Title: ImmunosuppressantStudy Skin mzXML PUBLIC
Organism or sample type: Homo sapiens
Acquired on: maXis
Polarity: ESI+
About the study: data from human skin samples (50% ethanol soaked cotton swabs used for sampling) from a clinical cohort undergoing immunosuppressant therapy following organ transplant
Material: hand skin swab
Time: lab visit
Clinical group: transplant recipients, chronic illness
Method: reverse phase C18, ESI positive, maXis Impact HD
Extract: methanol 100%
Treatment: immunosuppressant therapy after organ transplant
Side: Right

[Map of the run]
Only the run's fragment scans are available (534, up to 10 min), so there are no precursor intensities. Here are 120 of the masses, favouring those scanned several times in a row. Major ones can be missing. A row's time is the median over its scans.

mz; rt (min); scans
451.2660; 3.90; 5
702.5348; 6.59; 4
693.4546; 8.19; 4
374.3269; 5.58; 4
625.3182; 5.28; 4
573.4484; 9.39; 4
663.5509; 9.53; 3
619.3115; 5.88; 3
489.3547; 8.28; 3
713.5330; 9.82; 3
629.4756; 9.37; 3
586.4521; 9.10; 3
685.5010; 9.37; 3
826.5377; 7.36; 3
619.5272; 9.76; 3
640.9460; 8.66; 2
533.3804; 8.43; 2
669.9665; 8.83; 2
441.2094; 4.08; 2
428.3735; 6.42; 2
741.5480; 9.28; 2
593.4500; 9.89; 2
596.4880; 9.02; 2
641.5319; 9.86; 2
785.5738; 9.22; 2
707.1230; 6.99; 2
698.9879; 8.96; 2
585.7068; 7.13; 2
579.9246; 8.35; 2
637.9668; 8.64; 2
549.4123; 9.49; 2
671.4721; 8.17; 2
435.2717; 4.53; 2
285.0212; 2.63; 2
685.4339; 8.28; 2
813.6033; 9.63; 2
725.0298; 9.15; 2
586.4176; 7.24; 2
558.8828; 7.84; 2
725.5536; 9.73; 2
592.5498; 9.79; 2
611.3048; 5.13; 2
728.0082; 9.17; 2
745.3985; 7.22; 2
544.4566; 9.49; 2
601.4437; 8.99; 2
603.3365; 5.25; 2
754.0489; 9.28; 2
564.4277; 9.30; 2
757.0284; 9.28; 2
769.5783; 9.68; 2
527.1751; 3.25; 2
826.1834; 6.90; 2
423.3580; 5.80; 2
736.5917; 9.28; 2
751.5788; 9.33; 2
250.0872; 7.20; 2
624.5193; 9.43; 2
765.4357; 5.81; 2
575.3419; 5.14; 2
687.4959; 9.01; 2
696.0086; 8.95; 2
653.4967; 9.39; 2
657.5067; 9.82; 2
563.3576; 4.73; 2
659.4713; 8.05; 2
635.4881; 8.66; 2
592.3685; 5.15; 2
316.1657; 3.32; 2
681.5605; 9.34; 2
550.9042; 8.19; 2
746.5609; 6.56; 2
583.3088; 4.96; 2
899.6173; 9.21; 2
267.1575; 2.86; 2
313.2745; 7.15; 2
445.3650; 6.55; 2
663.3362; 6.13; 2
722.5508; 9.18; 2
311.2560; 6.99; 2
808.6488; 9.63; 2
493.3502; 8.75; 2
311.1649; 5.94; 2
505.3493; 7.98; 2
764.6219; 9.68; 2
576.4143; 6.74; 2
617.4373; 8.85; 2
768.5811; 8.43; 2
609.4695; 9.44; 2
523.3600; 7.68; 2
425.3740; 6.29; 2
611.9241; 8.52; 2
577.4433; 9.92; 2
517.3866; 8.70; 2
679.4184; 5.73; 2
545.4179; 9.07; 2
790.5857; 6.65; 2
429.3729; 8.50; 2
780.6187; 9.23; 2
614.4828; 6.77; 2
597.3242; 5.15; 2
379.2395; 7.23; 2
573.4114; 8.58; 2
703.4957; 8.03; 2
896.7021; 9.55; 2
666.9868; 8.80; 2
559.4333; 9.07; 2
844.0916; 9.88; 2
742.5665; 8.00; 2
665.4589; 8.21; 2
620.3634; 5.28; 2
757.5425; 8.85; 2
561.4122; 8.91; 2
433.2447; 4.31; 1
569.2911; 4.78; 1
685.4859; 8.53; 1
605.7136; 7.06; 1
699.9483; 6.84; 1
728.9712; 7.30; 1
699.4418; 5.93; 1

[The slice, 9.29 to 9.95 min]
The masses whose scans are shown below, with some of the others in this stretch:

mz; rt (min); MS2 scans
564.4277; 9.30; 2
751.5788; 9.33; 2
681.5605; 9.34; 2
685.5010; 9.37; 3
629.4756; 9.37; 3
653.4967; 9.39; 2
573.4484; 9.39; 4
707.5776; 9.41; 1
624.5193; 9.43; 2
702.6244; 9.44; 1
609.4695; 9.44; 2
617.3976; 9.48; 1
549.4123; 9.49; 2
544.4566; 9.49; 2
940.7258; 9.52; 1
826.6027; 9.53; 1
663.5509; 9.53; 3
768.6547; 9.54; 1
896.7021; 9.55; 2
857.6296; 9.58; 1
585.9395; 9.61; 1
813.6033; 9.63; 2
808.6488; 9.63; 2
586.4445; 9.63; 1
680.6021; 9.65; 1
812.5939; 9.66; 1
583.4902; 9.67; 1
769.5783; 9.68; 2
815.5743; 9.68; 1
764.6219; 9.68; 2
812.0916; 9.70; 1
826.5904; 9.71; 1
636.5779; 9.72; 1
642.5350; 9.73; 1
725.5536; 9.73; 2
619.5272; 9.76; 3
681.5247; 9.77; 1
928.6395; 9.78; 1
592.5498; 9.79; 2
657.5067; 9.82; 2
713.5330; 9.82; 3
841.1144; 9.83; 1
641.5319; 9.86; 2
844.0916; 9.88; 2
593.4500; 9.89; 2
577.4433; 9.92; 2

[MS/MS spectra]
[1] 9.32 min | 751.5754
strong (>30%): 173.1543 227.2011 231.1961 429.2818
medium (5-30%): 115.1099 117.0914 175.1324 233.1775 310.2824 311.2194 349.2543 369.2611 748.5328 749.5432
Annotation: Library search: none. No formula scored well. By mass alone: 173.1543 C10H21O2+, 117.0914 C6H13O2+.

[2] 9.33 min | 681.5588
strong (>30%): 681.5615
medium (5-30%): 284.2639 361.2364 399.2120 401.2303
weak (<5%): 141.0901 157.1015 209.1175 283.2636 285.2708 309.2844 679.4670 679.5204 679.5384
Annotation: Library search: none. No formula scored well. By mass alone: 157.1015 C12H13+.

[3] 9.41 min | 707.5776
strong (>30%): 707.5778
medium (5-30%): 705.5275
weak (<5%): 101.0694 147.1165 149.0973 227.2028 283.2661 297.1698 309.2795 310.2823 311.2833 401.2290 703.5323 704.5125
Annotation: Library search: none. No formula scored well. By mass alone: 147.1165 C11H15+.

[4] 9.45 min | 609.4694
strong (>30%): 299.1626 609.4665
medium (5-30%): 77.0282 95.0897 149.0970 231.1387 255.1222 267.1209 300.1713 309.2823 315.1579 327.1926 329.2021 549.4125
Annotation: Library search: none. No formula scored well. By mass alone: 149.0970 C10H13O+.

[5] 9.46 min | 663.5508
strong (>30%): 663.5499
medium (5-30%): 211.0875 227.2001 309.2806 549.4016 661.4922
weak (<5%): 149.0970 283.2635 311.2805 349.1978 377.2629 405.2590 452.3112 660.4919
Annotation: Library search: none. No formula scored well. By mass alone: 149.0970 C10H13O+.

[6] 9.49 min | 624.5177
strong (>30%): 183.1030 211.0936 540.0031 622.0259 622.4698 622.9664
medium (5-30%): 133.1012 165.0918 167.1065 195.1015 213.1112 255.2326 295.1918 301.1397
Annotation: Best ion formula, uncertain: C37H70NO6+. This scan alone may not settle the call. Much of the strong signal is not assigned to this ion.

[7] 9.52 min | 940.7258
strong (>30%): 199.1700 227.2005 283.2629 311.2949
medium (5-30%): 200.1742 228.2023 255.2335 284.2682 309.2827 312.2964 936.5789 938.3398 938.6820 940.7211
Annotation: Tentatively CCCCCCCCCCCCCCCCCC(=O)OCCOCCOCCOCCOCCOCCOCCOCCOCCOCCOCCOC(=O)CCCCCCCCC or a related isomer (C50H98O14, [M+NH4]+). Likely class: Glycerolipids.
Assigned peaks: 199.1700 C12H23O2+; 227.2005 C14H27O2+; 255.2335 C16H31O2+; 311.2949 C20H39O2+; 940.7211 C50H102NO14+ (precursor)

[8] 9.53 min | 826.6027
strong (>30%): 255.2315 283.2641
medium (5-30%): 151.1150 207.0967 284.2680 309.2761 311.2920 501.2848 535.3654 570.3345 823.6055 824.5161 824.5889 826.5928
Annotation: Best ion formula, uncertain: C46H84NO11+.
Assigned peaks: 255.2315 C16H31O2+; 535.3654 C31H51O7+

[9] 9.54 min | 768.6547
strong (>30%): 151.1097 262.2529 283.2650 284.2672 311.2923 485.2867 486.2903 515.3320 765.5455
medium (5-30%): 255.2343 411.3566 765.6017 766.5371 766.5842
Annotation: Composition C42H90NO10+; not identified further. This scan alone may not settle the call.

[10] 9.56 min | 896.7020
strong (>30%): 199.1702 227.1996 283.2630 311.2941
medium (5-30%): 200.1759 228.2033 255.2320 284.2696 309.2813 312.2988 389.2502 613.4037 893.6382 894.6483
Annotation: Tentatively CCCCCCCCCCCCCCCC(=O)OCCOCCOCCOCCOCCOCCOCCOCCOCCOCCOC(=O)CCCCCCCCCCC or a related isomer (C48H94O13, [M+NH4]+).
Chance of each structure for C48H94O13 [M+NH4]+: CCCCCCCCCCCCCCCC(=O)OCCOCCOCCOCCOCCOCCOCCOCCOCCOCCOC(=O)CCCCCCCCCCC (33%); CCCCCCCCCCCCCCCCCC(=O)OCCOCCOCCOCCOCCOCCOCCOCCOCCOCCOC(=O)CCCCCCCCC (29%); something else (38%)
Assigned peaks: 199.1702 C12H23O2+; 227.1996 C14H27O2+; 255.2320 C16H31O2+; 311.2941 C20H39O2+; 389.2502 C27H33O2+

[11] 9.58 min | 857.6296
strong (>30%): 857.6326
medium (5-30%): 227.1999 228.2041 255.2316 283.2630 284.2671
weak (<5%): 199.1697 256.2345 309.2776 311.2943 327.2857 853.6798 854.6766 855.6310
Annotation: Tentatively CCCCCCCCCCCCCCCC(=O)OCCOCCOCCOCCOCCOCCOCCOCCOCCOC(=O)CCCCCCCCCCC or a related isomer (C46H90O12, [M+Na]+).
Assigned peaks: 199.1697 C12H23O2+; 227.1999 C14H27O2+; 255.2316 C16H31O2+; 311.2943 C20H39O2+

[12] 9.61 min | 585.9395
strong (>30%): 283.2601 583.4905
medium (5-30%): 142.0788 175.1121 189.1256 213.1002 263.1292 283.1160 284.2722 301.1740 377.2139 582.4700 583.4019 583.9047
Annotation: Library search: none. No formula scored well.

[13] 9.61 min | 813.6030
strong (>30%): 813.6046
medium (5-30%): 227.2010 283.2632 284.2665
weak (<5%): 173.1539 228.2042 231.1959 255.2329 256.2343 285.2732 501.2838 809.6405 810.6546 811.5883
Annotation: C44H86NaO11+; most likely C44H86O11 as [M+Na]+. No structure assigned. Another ion of the same compound would help confirm this.
Assigned peaks: 173.1539 C10H21O2+; 227.2010 C14H27O2+; 231.1959 C13H27O3+; 255.2329 C16H31O2+; 813.6046 C44H86NaO11+ (precursor)

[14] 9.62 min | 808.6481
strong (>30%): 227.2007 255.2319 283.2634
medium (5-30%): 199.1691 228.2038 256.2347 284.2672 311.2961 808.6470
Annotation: Comes out with scan 13, and together they fit one molecule, C44H86O11, as [M+Na]+ there and [M+NH4]+ here. The ion is then C44H90NO11+.
Chance of each structure for C44H86O11 [M+NH4]+: CCCCCCCCCCCCCCCC(=O)OCCOCCOCCOCCOCCOCCOCCOCCOC(=O)CCCCCCCCCCC (45%); CCCCCCCCCCCCCCCCCC(=O)OCCOCCOCCOCCOCCOCCOCCOCCOC(=O)CCCCCCCCC (3%); something else (52%)
Assigned peaks: 199.1691 C12H23O2+; 227.2007 C14H27O2+; 255.2319 C16H31O2+; 311.2961 C20H39O2+; 808.6470 C44H90NO11+ (precursor)

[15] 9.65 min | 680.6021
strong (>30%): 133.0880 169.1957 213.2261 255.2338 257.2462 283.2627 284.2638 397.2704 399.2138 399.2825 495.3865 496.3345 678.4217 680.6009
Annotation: Composition C38H82NO8+; not identified further. This scan alone may not settle the call.

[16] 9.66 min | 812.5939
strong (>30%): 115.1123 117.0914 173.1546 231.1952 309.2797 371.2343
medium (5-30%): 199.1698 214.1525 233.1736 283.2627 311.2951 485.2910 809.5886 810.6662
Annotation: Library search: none. No formula scored well. By mass alone: 173.1546 C10H21O2+, 117.0914 C6H13O2+, 115.1123 C7H15O+.

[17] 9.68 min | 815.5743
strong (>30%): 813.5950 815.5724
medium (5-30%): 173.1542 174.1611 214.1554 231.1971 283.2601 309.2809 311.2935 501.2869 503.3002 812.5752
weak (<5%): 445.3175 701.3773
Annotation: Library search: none. No formula scored well. By mass alone: 174.1611 C8H20N3O+, 173.1542 C10H21O2+.

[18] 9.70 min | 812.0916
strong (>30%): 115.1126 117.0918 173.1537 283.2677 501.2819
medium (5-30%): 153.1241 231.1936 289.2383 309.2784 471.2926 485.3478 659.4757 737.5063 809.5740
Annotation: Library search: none. No formula scored well. By mass alone: 117.0918 C6H13O2+, 115.1126 C7H15O+.

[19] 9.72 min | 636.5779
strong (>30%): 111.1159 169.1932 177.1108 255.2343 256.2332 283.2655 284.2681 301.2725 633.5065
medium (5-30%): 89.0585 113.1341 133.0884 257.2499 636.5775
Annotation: Composition C36H78NO7+; not identified further. This scan alone may not settle the call.

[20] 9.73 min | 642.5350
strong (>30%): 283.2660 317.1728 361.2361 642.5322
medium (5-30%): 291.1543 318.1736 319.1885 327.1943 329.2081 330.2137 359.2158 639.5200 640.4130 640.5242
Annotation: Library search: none. No formula scored well.

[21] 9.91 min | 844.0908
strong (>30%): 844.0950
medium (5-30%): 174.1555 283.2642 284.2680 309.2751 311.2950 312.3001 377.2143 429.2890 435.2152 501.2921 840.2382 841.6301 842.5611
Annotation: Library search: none. No formula scored well.

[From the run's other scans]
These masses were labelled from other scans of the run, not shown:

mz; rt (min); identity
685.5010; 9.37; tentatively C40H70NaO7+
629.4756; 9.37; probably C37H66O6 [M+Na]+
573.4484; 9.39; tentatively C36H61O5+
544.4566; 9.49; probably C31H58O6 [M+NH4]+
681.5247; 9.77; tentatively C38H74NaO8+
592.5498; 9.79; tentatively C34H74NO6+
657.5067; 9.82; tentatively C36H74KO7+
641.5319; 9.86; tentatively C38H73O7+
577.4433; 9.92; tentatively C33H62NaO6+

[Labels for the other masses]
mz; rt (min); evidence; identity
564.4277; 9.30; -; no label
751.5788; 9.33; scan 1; no label
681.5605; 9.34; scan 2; no label
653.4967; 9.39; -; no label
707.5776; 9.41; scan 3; no label
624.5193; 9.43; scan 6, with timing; probably [M+NH4]+ of the molecule that gives 629.4756 (C37H66O6)
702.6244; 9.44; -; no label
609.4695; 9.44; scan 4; no label
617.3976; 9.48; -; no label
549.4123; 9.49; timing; probably [M+Na]+ of the molecule that gives 544.4566 (C31H58O6)
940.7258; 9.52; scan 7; tentatively CCCCCCCCCCCCCCCCCC(=O)OCCOCCOCCOCCOCCOCCOCCOCCOCCOCCOCCOC(=O)CCCCCCCCC or an isomer, C50H98O14 [M+NH4]+, usually a lab contaminant
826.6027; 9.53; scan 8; tentatively C46H84NO11+
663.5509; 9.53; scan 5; no label
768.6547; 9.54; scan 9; probably C42H90NO10+
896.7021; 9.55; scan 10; tentatively CCCCCCCCCCCCCCCC(=O)OCCOCCOCCOCCOCCOCCOCCOCCOCCOCCOC(=O)CCCCCCCCCCC or an isomer, C48H94O13 [M+NH4]+, usually a lab contaminant
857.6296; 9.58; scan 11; tentatively CCCCCCCCCCCCCCCC(=O)OCCOCCOCCOCCOCCOCCOCCOCCOCCOC(=O)CCCCCCCCCCC or an isomer, C46H90O12 [M+Na]+, usually a lab contaminant
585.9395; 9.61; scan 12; no label
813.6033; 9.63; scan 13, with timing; probably [M+Na]+ of the molecule that gives 808.6488 (C44H86O11)
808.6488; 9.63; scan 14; probably C44H86O11 [M+NH4]+
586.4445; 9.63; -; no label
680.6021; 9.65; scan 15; probably C38H82NO8+
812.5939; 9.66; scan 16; no label
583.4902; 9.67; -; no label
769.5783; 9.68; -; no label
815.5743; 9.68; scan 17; no label
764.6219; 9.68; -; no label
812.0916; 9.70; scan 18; no label
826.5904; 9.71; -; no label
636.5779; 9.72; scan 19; probably C36H78NO7+
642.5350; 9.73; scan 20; no label
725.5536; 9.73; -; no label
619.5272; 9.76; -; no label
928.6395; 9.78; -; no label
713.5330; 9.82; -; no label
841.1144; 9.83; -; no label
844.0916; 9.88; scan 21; no label
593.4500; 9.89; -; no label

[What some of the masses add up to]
- At 9.37 min, 2 masses probably come from one molecule, C37H66O6: 629.4756 [M+Na]+ and 624.5193 [M+NH4]+.
- At 9.49 min, 2 masses probably come from one molecule, C31H58O6: 544.4566 [M+NH4]+ and 549.4123 [M+Na]+.
- At 9.63 min, 2 masses probably come from one molecule, C44H86O11: 808.6488 [M+NH4]+ and 813.6033 [M+Na]+.